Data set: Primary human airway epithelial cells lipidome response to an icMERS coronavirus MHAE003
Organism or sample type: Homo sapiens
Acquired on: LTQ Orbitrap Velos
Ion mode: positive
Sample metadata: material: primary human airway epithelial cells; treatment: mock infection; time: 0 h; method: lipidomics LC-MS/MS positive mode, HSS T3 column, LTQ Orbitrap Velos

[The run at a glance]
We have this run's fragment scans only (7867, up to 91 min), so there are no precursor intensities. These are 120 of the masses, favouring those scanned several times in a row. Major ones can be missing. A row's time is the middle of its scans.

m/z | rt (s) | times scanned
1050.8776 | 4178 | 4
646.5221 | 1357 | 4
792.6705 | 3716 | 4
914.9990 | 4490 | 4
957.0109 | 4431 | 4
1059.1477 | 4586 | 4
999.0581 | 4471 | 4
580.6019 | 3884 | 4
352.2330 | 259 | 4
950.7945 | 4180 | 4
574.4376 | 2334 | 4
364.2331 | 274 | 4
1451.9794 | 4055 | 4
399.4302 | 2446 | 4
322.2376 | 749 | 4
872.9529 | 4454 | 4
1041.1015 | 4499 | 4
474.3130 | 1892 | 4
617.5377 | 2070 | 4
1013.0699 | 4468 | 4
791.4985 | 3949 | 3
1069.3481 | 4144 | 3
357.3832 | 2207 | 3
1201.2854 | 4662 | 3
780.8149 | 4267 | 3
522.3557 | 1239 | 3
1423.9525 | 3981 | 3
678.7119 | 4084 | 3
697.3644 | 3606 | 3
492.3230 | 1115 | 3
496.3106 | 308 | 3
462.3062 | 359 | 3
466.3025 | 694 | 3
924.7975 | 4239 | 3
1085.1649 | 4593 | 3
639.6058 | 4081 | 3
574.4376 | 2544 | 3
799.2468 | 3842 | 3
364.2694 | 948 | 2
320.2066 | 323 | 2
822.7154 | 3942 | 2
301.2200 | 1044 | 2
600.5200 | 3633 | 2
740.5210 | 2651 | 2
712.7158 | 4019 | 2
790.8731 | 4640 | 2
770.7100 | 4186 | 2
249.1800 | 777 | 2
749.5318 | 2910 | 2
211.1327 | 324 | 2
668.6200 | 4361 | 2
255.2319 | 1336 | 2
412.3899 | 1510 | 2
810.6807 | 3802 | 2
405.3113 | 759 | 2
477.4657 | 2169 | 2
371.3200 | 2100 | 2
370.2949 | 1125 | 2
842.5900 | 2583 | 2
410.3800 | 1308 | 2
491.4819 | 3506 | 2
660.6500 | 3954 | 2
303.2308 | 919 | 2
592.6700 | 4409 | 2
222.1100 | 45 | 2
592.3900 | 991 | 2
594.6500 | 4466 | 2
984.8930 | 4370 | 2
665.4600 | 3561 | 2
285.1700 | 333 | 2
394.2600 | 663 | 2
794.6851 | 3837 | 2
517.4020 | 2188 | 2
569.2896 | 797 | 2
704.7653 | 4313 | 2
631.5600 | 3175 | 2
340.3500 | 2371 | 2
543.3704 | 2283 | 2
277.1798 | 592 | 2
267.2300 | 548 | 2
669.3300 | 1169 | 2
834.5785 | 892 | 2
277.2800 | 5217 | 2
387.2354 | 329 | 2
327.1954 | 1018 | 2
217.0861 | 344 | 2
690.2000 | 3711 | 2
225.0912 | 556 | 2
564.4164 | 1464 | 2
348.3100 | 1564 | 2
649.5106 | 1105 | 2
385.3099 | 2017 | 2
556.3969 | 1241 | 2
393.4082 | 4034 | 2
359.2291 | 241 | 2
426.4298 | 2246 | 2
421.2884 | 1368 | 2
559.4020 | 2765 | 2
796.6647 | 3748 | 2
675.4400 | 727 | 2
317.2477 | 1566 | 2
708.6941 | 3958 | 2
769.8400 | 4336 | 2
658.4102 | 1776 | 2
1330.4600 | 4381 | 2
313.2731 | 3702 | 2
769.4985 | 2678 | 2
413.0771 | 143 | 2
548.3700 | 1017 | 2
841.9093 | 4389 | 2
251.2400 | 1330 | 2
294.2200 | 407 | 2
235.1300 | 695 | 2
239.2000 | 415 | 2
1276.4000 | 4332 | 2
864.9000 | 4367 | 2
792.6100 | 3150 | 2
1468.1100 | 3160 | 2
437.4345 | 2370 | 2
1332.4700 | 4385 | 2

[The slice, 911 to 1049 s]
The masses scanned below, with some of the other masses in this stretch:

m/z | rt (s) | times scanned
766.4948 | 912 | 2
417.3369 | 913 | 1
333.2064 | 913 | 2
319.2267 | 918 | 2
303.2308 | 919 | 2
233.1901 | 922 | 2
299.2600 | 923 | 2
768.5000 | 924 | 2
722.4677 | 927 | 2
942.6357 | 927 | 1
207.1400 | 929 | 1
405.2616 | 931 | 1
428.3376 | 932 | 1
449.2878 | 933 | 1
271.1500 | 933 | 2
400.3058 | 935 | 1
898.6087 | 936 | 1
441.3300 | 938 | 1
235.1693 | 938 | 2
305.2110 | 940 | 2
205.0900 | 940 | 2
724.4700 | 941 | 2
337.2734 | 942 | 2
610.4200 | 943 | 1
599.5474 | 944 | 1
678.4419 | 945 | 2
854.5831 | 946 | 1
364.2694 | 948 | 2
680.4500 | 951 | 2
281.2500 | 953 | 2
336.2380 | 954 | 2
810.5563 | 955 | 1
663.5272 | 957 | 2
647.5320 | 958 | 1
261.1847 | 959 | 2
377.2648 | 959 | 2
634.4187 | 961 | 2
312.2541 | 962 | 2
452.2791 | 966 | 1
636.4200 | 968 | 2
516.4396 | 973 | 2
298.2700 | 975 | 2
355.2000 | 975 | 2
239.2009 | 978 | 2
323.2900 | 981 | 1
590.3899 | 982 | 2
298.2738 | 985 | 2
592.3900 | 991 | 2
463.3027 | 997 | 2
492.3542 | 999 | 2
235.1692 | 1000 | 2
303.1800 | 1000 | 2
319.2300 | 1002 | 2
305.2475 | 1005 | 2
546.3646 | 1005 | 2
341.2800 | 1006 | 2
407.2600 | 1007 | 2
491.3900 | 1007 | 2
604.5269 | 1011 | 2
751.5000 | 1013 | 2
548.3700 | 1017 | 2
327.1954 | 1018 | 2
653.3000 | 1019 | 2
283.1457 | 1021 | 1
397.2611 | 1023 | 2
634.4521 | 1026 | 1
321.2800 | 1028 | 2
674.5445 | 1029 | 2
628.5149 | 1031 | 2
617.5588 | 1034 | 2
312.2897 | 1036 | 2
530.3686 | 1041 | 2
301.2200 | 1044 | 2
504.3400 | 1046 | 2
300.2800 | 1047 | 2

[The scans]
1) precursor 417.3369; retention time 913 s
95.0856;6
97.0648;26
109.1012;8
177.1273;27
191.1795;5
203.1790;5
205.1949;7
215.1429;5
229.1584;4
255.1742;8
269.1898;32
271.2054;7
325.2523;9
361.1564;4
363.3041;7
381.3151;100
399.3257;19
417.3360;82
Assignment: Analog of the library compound (CC(CCCC(C)C1CCC2C3C(O)CC4=CC(=O)CCC4(C)C3CCC12C)C(=O)O); mass difference -13.9793, +H2 -O. 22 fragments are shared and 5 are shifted. That gives C27H44O3 ([M+H]+). Treat the relationship as a lead only.
Peak formulas, by exact mass:
  m/z 95.0856 C7H11+
  m/z 97.0648 C6H9O+
  m/z 109.1012 C8H13+
  m/z 177.1273 C12H17O+
  m/z 215.1429 C15H19O+
  m/z 229.1584 C16H21O+
  m/z 271.2054 C19H27O+
  m/z 363.3041 C27H39+ (3 H2O lost)
  m/z 381.3151 C27H41O+ (2 H2O lost)
  m/z 399.3257 C27H43O2+ (H2O lost)
  m/z 417.3360 C27H45O3+ precursor

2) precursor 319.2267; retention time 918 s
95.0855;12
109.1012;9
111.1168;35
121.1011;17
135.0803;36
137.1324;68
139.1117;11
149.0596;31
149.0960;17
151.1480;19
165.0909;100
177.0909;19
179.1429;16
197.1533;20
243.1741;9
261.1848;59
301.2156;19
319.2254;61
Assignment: Composition C20H31O3+; not identified further. (p = 0.99).
Peak formulas, by exact mass:
  m/z 95.0855 C7H11+
  m/z 109.1012 C8H13+
  m/z 111.1168 C8H15+
  m/z 121.1011 C9H13+
  m/z 135.0803 C9H11O+
  m/z 137.1324 C10H17+
  m/z 139.1117 C9H15O+
  m/z 149.0596 C9H9O2+
  m/z 149.0960 C10H13O+
  m/z 151.1480 C11H19+
  m/z 165.0909 C10H13O2+
  m/z 177.0909 C11H13O2+
  m/z 179.1429 C12H19O+
  m/z 197.1533 C12H21O2+
  m/z 243.1741 C17H23O+ (C3H8O2 lost)
  m/z 261.1848 C17H25O2+ (C3H6O lost)
  m/z 301.2156 C20H29O2+ (H2O lost)
  m/z 319.2254 C20H31O3+ precursor

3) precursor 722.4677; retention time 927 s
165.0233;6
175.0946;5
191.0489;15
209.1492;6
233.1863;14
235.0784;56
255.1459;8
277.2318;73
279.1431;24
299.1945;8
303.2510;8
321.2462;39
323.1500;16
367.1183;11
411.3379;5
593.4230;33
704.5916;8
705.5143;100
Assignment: Composition C36H68NO13+; not identified further. A better scan would help confirm this. Some main peaks are unassigned, so the spectrum may be mixed.

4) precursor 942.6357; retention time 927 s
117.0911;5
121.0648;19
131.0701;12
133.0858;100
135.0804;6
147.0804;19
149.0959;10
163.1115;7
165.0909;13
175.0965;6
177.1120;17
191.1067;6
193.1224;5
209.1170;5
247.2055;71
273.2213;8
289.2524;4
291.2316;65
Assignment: Tentatively CCCCCCCCCc1ccc(OCCOCCOCCOCCOCCOCCOCCOCCOCCOCCOCCOCCOCCOCCOCCOCCO)cc1 or a related isomer (C47H88O17, [M+NH4]+). (p = 0.51).
Peak formulas, by exact mass:
  m/z 117.0911 C6H13O2+
  m/z 121.0648 C8H9O+
  m/z 131.0701 C6H11O3+
  m/z 133.0858 C6H13O3+
  m/z 135.0804 C9H11O+
  m/z 147.0804 C10H11O+
  m/z 149.0959 C10H13O+
  m/z 163.1115 C11H15O+
  m/z 165.0909 C10H13O2+
  m/z 175.0965 C8H15O4+
  m/z 177.1120 C8H17O4+
  m/z 191.1067 C12H15O2+
  m/z 193.1224 C12H17O2+
  m/z 209.1170 C12H17O3+
  m/z 247.2055 C17H27O+
  m/z 273.2213 C19H29O+
  m/z 289.2524 C20H33O+
  m/z 291.2316 C19H31O2+
Candidates for C47H88O17 [M+NH4]+, with the chance of each:
  CCCCCCCCCc1ccc(OCCOCCOCCOCCOCCOCCOCCOCCOCCOCCOCCOCCOCCOCCOCCOCCO)cc1 0.19
  CCCCCC(C)(CC)c1ccc(OCCOCCOCCOCCOCCOCCOCCOCCOCCOCCOCCOCCOCCOCCOCCOCCO)cc1 0.05
  CCCCCCC(C)(C)c1ccc(OCCOCCOCCOCCOCCOCCOCCOCCOCCOCCOCCOCCOCCOCCOCCOCCO)cc1 0.04
  CCCC(C)(CC(C)C)c1ccc(OCCOCCOCCOCCOCCOCCOCCOCCOCCOCCOCCOCCOCCOCCOCCOCCO)cc1 0.03
  none of these 0.69

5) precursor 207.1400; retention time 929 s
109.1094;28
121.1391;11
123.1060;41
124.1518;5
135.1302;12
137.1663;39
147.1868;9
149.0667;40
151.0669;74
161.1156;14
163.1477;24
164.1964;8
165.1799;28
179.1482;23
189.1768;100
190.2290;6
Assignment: Mass differences fit C3H2O3 to 121.1391.

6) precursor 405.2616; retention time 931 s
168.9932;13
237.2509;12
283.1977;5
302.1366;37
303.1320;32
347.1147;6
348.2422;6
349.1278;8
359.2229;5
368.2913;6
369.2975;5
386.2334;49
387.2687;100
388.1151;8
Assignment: Ion formula probably C22H38NaO5+. This ion alone may not settle the call. Some main peaks are unassigned, so the spectrum may be mixed.

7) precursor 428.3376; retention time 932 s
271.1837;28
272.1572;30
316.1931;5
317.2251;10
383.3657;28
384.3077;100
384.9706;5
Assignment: Ion formula probably C24H46NO5+. A better scan would help confirm this.

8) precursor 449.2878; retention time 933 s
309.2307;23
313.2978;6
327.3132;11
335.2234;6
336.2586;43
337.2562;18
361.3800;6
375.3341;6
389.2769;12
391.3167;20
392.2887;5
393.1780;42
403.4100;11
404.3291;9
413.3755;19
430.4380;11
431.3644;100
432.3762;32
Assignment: Ion formula probably C24H42NaO6+. This ion alone may not settle the call.

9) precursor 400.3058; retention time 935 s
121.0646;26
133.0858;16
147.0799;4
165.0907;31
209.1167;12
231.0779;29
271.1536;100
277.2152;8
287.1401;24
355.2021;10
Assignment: [M+NH4]+ of C22H38O5, probably Triton X-45(n=4), CC(C)(C)CC(C)(C)c1ccc(OCCOCCOCCOCCO)cc1. (p = 0.72).
Peak formulas, by exact mass:
  m/z 121.0646 C8H9O+
  m/z 147.0799 C10H11O+
  m/z 165.0907 C10H13O2+
  m/z 209.1167 C12H17O3+
  m/z 271.1536 C14H23O5+ from *c1ccc(OCCOCCOCCOCCO)cc1
Candidates for C22H38O5 [M+NH4]+, with the chance of each:
  Triton X-45(n=4), CC(C)(C)CC(C)(C)c1ccc(OCCOCCOCCOCCO)cc1 0.72
  CCCCCC(C)(C)c1ccc(OCCOCCOCCOCCO)cc1 0.04
  none of these 0.24

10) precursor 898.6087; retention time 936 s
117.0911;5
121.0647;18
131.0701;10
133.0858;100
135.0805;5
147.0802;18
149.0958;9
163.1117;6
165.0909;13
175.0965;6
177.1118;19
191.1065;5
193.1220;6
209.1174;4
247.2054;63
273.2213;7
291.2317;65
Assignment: Tentatively CCCCCCCCCc1ccc(OCCOCCOCCOCCOCCOCCOCCOCCOCCOCCOCCOCCOCCOCCOCCO)cc1 or a related isomer (C45H84O16, [M+NH4]+). (p = 0.52).
Peak formulas, by exact mass:
  m/z 117.0911 C6H13O2+
  m/z 121.0647 C8H9O+
  m/z 131.0701 C6H11O3+
  m/z 133.0858 C6H13O3+
  m/z 135.0805 C9H11O+
  m/z 147.0802 C10H11O+
  m/z 149.0958 C10H13O+
  m/z 163.1117 C11H15O+
  m/z 165.0909 C10H13O2+
  m/z 175.0965 C8H15O4+
  m/z 177.1118 C8H17O4+
  m/z 191.1065 C12H15O2+
  m/z 193.1220 C12H17O2+
  m/z 209.1174 C12H17O3+
  m/z 247.2054 C17H27O+
  m/z 273.2213 C19H29O+
  m/z 291.2317 C19H31O2+
Candidates for C45H84O16 [M+NH4]+, with the chance of each:
  CCCCCCCCCc1ccc(OCCOCCOCCOCCOCCOCCOCCOCCOCCOCCOCCOCCOCCOCCOCCO)cc1 0.25
  CCCCCC(C)(CC)c1ccc(OCCOCCOCCOCCOCCOCCOCCOCCOCCOCCOCCOCCOCCOCCOCCO)cc1 0.04
  none of these 0.71

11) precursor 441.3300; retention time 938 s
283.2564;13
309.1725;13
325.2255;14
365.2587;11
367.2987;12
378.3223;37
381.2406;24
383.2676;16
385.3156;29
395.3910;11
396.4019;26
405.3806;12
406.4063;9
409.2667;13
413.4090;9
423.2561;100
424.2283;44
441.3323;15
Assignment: Ion formula probably C24H45N2O5+. This ion alone may not settle the call. Some main peaks are unassigned, so the spectrum may be mixed.

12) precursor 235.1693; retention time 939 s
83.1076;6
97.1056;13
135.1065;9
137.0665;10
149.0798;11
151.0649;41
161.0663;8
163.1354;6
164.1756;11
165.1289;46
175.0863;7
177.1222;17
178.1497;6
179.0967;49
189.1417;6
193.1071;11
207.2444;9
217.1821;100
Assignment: Composition C15H23O2+; not identified further. A better scan would help confirm this. Some main peaks are unassigned, so the spectrum may be mixed.

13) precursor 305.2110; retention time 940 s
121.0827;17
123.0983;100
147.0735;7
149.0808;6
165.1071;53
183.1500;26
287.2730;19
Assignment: Composition C19H29O3+; not identified further. A better scan would help confirm this. Some main peaks are unassigned, so the spectrum may be mixed.

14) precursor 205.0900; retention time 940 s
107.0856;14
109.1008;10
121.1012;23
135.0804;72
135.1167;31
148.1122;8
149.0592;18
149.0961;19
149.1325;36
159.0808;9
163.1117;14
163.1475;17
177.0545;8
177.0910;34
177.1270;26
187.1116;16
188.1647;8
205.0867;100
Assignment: Low-mass fragments fit 109.1008 C8H13+.

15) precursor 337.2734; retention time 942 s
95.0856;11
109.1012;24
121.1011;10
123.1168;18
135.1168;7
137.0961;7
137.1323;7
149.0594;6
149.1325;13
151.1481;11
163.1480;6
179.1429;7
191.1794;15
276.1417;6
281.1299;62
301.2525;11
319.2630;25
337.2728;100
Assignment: Composition C21H37O3+; not identified further. (p = 0.99).
Peak formulas, by exact mass:
  m/z 95.0856 C7H11+
  m/z 109.1012 C8H13+
  m/z 121.1011 C9H13+
  m/z 123.1168 C9H15+
  m/z 135.1168 C10H15+
  m/z 137.0961 C9H13O+
  m/z 137.1323 C10H17+
  m/z 149.0594 C9H9O2+
  m/z 149.1325 C11H17+
  m/z 151.1481 C11H19+
  m/z 163.1480 C12H19+
  m/z 179.1429 C12H19O+
  m/z 191.1794 C14H23+
  m/z 301.2525 C21H33O+ (2 H2O lost)
  m/z 319.2630 C21H35O2+ (H2O lost)
  m/z 337.2728 C21H37O3+ precursor

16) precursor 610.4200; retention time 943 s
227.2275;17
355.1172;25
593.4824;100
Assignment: Reads as siloxane background ion. A better scan would help confirm this. (p = 0.93)

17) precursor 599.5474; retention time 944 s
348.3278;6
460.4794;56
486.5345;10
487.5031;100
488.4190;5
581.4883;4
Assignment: Composition C35H67N8+; not identified further. A better scan would help confirm this.

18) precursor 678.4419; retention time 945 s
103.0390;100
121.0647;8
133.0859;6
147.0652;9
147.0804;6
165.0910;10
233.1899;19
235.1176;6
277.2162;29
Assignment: Likely formula C34H60O12 ([M+NH4]+, ion C34H64NO12+). (p = 0.99).
Peak formulas, by exact mass:
  m/z 103.0390 C4H7O3+
  m/z 121.0647 C8H9O+
  m/z 133.0859 C6H13O3+
  m/z 147.0652 C6H11O4+
  m/z 147.0804 C10H11O+
  m/z 165.0910 C10H13O2+
  m/z 233.1899 C16H25O+
  m/z 235.1176 C10H19O6+
  m/z 277.2162 C18H29O2+
Candidates for C34H60O12 [M+NH4]+, with the chance of each:
  CC(C)(C)CC(C)(C)c1ccc(OCCOCCOCCOCCOCCOCCOCCOCCOCCOCC(=O)O)cc1 (in silico) 0.14
  CCCCCCCCc1ccc(OCCOCCOCCOCCOCCOCCOCCOCCOCCOCC(=O)O)cc1 0.14
  none of these 0.72

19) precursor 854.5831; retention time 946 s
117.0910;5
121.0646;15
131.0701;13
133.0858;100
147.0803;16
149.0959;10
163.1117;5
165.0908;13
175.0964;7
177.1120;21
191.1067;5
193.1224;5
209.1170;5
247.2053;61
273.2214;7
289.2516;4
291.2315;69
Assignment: Tentatively CCCCCCCCCc1ccc(OCCOCCOCCOCCOCCOCCOCCOCCOCCOCCOCCOCCOCCOCCO)cc1 or a related isomer (C43H80O15, [M+NH4]+). (p = 0.52). Class: Phenol ethers.
Peak formulas, by exact mass:
  m/z 117.0910 C6H13O2+
  m/z 121.0646 C8H9O+
  m/z 131.0701 C6H11O3+
  m/z 133.0858 C6H13O3+
  m/z 147.0803 C10H11O+
  m/z 149.0959 C10H13O+
  m/z 163.1117 C11H15O+
  m/z 165.0908 C10H13O2+
  m/z 175.0964 C8H15O4+
  m/z 177.1120 C8H17O4+
  m/z 191.1067 C12H15O2+
  m/z 193.1224 C12H17O2+
  m/z 209.1170 C12H17O3+
  m/z 247.2053 C17H27O+
  m/z 273.2214 C19H29O+
  m/z 289.2516 C20H33O+
  m/z 291.2315 C19H31O2+
Candidates for C43H80O15 [M+NH4]+, with the chance of each:
  CCCCCCCCCc1ccc(OCCOCCOCCOCCOCCOCCOCCOCCOCCOCCOCCOCCOCCOCCO)cc1 0.23
  CCC(C)CCC(CC)c1ccc(OCCOCCOCCOCCOCCOCCOCCOCCOCCOCCOCCOCCOCCOCCO)cc1 0.04
  CCCCCCC(C)(C)c1ccc(OCCOCCOCCOCCOCCOCCOCCOCCOCCOCCOCCOCCOCCOCCO)cc1 0.03
  none of these 0.70

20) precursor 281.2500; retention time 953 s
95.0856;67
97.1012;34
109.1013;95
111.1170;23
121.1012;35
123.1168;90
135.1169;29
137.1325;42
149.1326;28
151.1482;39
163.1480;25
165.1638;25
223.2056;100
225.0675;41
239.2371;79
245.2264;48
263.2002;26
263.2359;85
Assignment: Not annotated.

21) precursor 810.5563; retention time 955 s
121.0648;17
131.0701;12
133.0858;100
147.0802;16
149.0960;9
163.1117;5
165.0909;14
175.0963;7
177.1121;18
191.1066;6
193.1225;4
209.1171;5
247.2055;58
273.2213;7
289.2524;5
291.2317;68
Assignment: Tentatively CCCCCCCCCc1ccc(OCCOCCOCCOCCOCCOCCOCCOCCOCCOCCOCCOCCOCCO)cc1 or a related isomer (C41H76O14, [M+NH4]+). (p = 0.53).
Peak formulas, by exact mass:
  m/z 121.0648 C8H9O+
  m/z 131.0701 C6H11O3+
  m/z 133.0858 C6H13O3+
  m/z 147.0802 C10H11O+
  m/z 149.0960 C10H13O+
  m/z 163.1117 C11H15O+
  m/z 165.0909 C10H13O2+
  m/z 175.0963 C8H15O4+
  m/z 177.1121 C8H17O4+
  m/z 191.1066 C12H15O2+
  m/z 193.1225 C12H17O2+
  m/z 209.1171 C12H17O3+
  m/z 247.2055 C17H27O+
  m/z 273.2213 C19H29O+
  m/z 289.2524 C20H33O+
  m/z 291.2317 C19H31O2+
Candidates for C41H76O14 [M+NH4]+, with the chance of each:
  CCCCCCCCCc1ccc(OCCOCCOCCOCCOCCOCCOCCOCCOCCOCCOCCOCCOCCO)cc1 0.38
  CCC(C)CCC(CC)c1ccc(OCCOCCOCCOCCOCCOCCOCCOCCOCCOCCOCCOCCOCCO)cc1 0.06
  CCCCCCC(C)(C)c1ccc(OCCOCCOCCOCCOCCOCCOCCOCCOCCOCCOCCOCCOCCO)cc1 0.05
  CCCCCC(C)(CC)c1ccc(OCCOCCOCCOCCOCCOCCOCCOCCOCCOCCOCCOCCOCCO)cc1 0.04
  none of these 0.47

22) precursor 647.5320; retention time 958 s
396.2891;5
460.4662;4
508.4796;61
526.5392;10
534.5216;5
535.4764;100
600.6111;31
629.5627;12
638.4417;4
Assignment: Reads as inorganic or metal-containing ion. A better scan would help confirm this. (p = 0.78)

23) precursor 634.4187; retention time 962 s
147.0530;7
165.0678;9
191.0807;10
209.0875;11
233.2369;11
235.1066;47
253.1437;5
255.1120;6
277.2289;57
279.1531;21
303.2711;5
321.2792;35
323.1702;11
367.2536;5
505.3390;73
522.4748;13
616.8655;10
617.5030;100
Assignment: Composition C32H60NO11+; not identified further. A better scan would help confirm this. Some main peaks are unassigned, so the spectrum may be mixed.

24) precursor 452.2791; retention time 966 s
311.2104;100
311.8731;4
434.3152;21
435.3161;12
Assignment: Ranked ion formulas (unconfirmed): C28H38NO4+ 0.09.

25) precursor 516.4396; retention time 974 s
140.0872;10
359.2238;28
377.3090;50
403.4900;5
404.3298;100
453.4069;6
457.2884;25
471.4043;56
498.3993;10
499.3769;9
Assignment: Ranked ion formulas (unconfirmed): C33H58NO3+ 0.37.

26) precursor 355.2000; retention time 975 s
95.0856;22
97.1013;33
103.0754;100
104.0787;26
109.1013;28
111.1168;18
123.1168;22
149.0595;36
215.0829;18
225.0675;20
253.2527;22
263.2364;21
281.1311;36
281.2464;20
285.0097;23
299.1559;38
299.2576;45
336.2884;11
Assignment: Ion formula probably C21H27N2O3+. This ion alone may not settle the call. (p = 0.60).
Peak formulas, by exact mass:
  m/z 95.0856 C7H11+
  m/z 97.1013 C7H13+
  m/z 103.0754 C5H11O2+
  m/z 109.1013 C8H13+
  m/z 111.1168 C8H15+
  m/z 123.1168 C9H15+
  m/z 149.0595 C9H9O2+
  m/z 215.0829 C12H11N2O2+
  m/z 225.0675 C13H9N2O2+

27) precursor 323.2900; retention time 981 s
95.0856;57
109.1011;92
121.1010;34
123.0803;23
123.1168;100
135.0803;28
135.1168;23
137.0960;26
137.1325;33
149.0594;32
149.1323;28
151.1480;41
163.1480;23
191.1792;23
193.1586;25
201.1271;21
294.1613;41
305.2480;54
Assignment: Low-mass fragments fit 123.1168 C9H15+, 121.1010 C9H13+, 109.1011 C8H13+, 95.0856 C7H11+.

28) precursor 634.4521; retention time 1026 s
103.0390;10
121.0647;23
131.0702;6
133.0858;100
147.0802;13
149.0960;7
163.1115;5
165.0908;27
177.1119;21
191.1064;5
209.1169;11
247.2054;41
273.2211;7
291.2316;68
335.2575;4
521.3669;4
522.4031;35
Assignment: Composition C33H64NO10+; not identified further. (p = 1.00). Class: Phenol ethers.
Peak formulas, by exact mass:
  m/z 103.0390 C4H7O3+
  m/z 121.0647 C8H9O+
  m/z 131.0702 C6H11O3+
  m/z 133.0858 C6H13O3+
  m/z 147.0802 C10H11O+
  m/z 149.0960 C10H13O+
  m/z 163.1115 C11H15O+
  m/z 165.0908 C10H13O2+
  m/z 177.1119 C8H17O4+
  m/z 191.1064 C12H15O2+
  m/z 209.1169 C12H17O3+
  m/z 247.2054 C17H27O+
  m/z 273.2211 C19H29O+
  m/z 291.2316 C19H31O2+
  m/z 335.2575 C21H35O3+
  m/z 521.3669 C27H53O9+
  m/z 522.4031 C27H56NO8+

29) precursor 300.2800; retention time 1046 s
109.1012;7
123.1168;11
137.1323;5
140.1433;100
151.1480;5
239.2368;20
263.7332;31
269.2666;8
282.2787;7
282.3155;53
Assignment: Unknown.

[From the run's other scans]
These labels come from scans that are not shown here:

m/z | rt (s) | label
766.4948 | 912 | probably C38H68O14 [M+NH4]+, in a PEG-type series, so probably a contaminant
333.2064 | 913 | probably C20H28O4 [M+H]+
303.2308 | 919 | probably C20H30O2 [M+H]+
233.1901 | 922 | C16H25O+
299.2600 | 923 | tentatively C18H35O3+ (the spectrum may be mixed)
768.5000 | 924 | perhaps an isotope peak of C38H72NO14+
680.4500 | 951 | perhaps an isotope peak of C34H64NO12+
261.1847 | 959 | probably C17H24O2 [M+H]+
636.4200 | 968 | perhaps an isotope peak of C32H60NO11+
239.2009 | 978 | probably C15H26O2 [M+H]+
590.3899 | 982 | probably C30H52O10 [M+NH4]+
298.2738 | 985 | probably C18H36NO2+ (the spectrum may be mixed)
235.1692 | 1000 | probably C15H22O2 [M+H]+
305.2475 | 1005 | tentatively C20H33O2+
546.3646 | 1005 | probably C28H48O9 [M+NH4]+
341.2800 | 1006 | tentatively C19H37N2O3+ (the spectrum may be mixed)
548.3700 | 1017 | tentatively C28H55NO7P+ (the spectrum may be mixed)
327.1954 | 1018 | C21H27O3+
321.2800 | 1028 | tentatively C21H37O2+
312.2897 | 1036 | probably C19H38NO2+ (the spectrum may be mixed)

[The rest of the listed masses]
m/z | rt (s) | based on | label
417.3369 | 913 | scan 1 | probably C27H44O3 [M+H]+
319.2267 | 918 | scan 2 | C20H31O3+
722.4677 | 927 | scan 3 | probably C36H68NO13+ (the spectrum may be mixed), in a PEG-type series, so probably a contaminant
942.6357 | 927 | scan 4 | tentatively CCCCCCCCCc1ccc(OCCOCCOCCOCCOCCOCCOCCOCCOCCOCCOCCOCCOCCOCCOCCOCCO)cc1 or an isomer, C47H88O17 [M+NH4]+, usually a lab contaminant
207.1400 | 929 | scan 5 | unassigned
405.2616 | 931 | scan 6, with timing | probably [M+Na]+ of the molecule that gives 400.3058 (likely Triton X-45(n=4)), usually a lab contaminant
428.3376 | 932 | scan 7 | tentatively C24H46NO5+
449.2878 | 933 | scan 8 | tentatively C24H42NaO6+
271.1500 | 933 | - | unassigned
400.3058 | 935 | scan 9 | likely Triton X-45(n=4), C22H38O5 [M+NH4]+, usually a lab contaminant
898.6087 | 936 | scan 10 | tentatively CCCCCCCCCc1ccc(OCCOCCOCCOCCOCCOCCOCCOCCOCCOCCOCCOCCOCCOCCOCCO)cc1 or an isomer, C45H84O16 [M+NH4]+, usually a lab contaminant
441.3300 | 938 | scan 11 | tentatively C24H45N2O5+ (the spectrum may be mixed)
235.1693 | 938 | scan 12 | probably C15H23O2+ (the spectrum may be mixed)
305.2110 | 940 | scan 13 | probably C19H29O3+ (the spectrum may be mixed)
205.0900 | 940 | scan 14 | unassigned
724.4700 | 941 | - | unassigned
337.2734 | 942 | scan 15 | C21H37O3+
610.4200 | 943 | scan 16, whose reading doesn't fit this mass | unassigned
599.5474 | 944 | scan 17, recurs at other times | probably C35H67N8+ (perhaps background, or a peak's tail)
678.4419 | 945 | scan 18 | probably C34H60O12 [M+NH4]+, in a PEG-type series, so probably a contaminant
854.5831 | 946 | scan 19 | tentatively CCCCCCCCCc1ccc(OCCOCCOCCOCCOCCOCCOCCOCCOCCOCCOCCOCCOCCOCCO)cc1 or an isomer, C43H80O15 [M+NH4]+, usually a lab contaminant
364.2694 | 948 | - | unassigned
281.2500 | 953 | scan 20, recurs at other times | unassigned (perhaps background, or a peak's tail)
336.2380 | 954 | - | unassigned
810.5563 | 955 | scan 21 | tentatively CCCCCCCCCc1ccc(OCCOCCOCCOCCOCCOCCOCCOCCOCCOCCOCCOCCOCCO)cc1 or an isomer, C41H76O14 [M+NH4]+, usually a lab contaminant
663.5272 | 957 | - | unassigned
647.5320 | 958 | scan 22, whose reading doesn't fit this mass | unassigned
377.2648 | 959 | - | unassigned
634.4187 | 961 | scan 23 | probably C32H60NO11+ (the spectrum may be mixed)
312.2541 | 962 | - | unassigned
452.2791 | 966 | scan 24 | unassigned
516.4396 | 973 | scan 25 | unassigned
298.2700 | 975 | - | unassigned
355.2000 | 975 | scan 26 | tentatively C21H27N2O3+
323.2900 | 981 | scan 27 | unassigned
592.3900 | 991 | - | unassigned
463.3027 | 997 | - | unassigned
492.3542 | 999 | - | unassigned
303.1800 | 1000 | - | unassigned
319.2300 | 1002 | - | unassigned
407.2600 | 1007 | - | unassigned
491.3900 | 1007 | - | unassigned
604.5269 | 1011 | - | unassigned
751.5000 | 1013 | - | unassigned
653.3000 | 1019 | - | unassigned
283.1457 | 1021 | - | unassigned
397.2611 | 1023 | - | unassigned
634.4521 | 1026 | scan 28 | C33H64NO10+
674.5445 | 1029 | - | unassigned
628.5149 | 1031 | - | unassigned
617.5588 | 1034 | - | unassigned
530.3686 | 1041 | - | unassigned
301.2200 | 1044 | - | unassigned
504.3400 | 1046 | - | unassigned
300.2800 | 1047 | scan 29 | unassigned

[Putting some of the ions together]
- At 935 s, 2 masses probably come from one molecule, likely Triton X-45(n=4) (C22H38O5), usually a lab contaminant: 400.3058 [M+NH4]+ and 405.2616 [M+Na]+.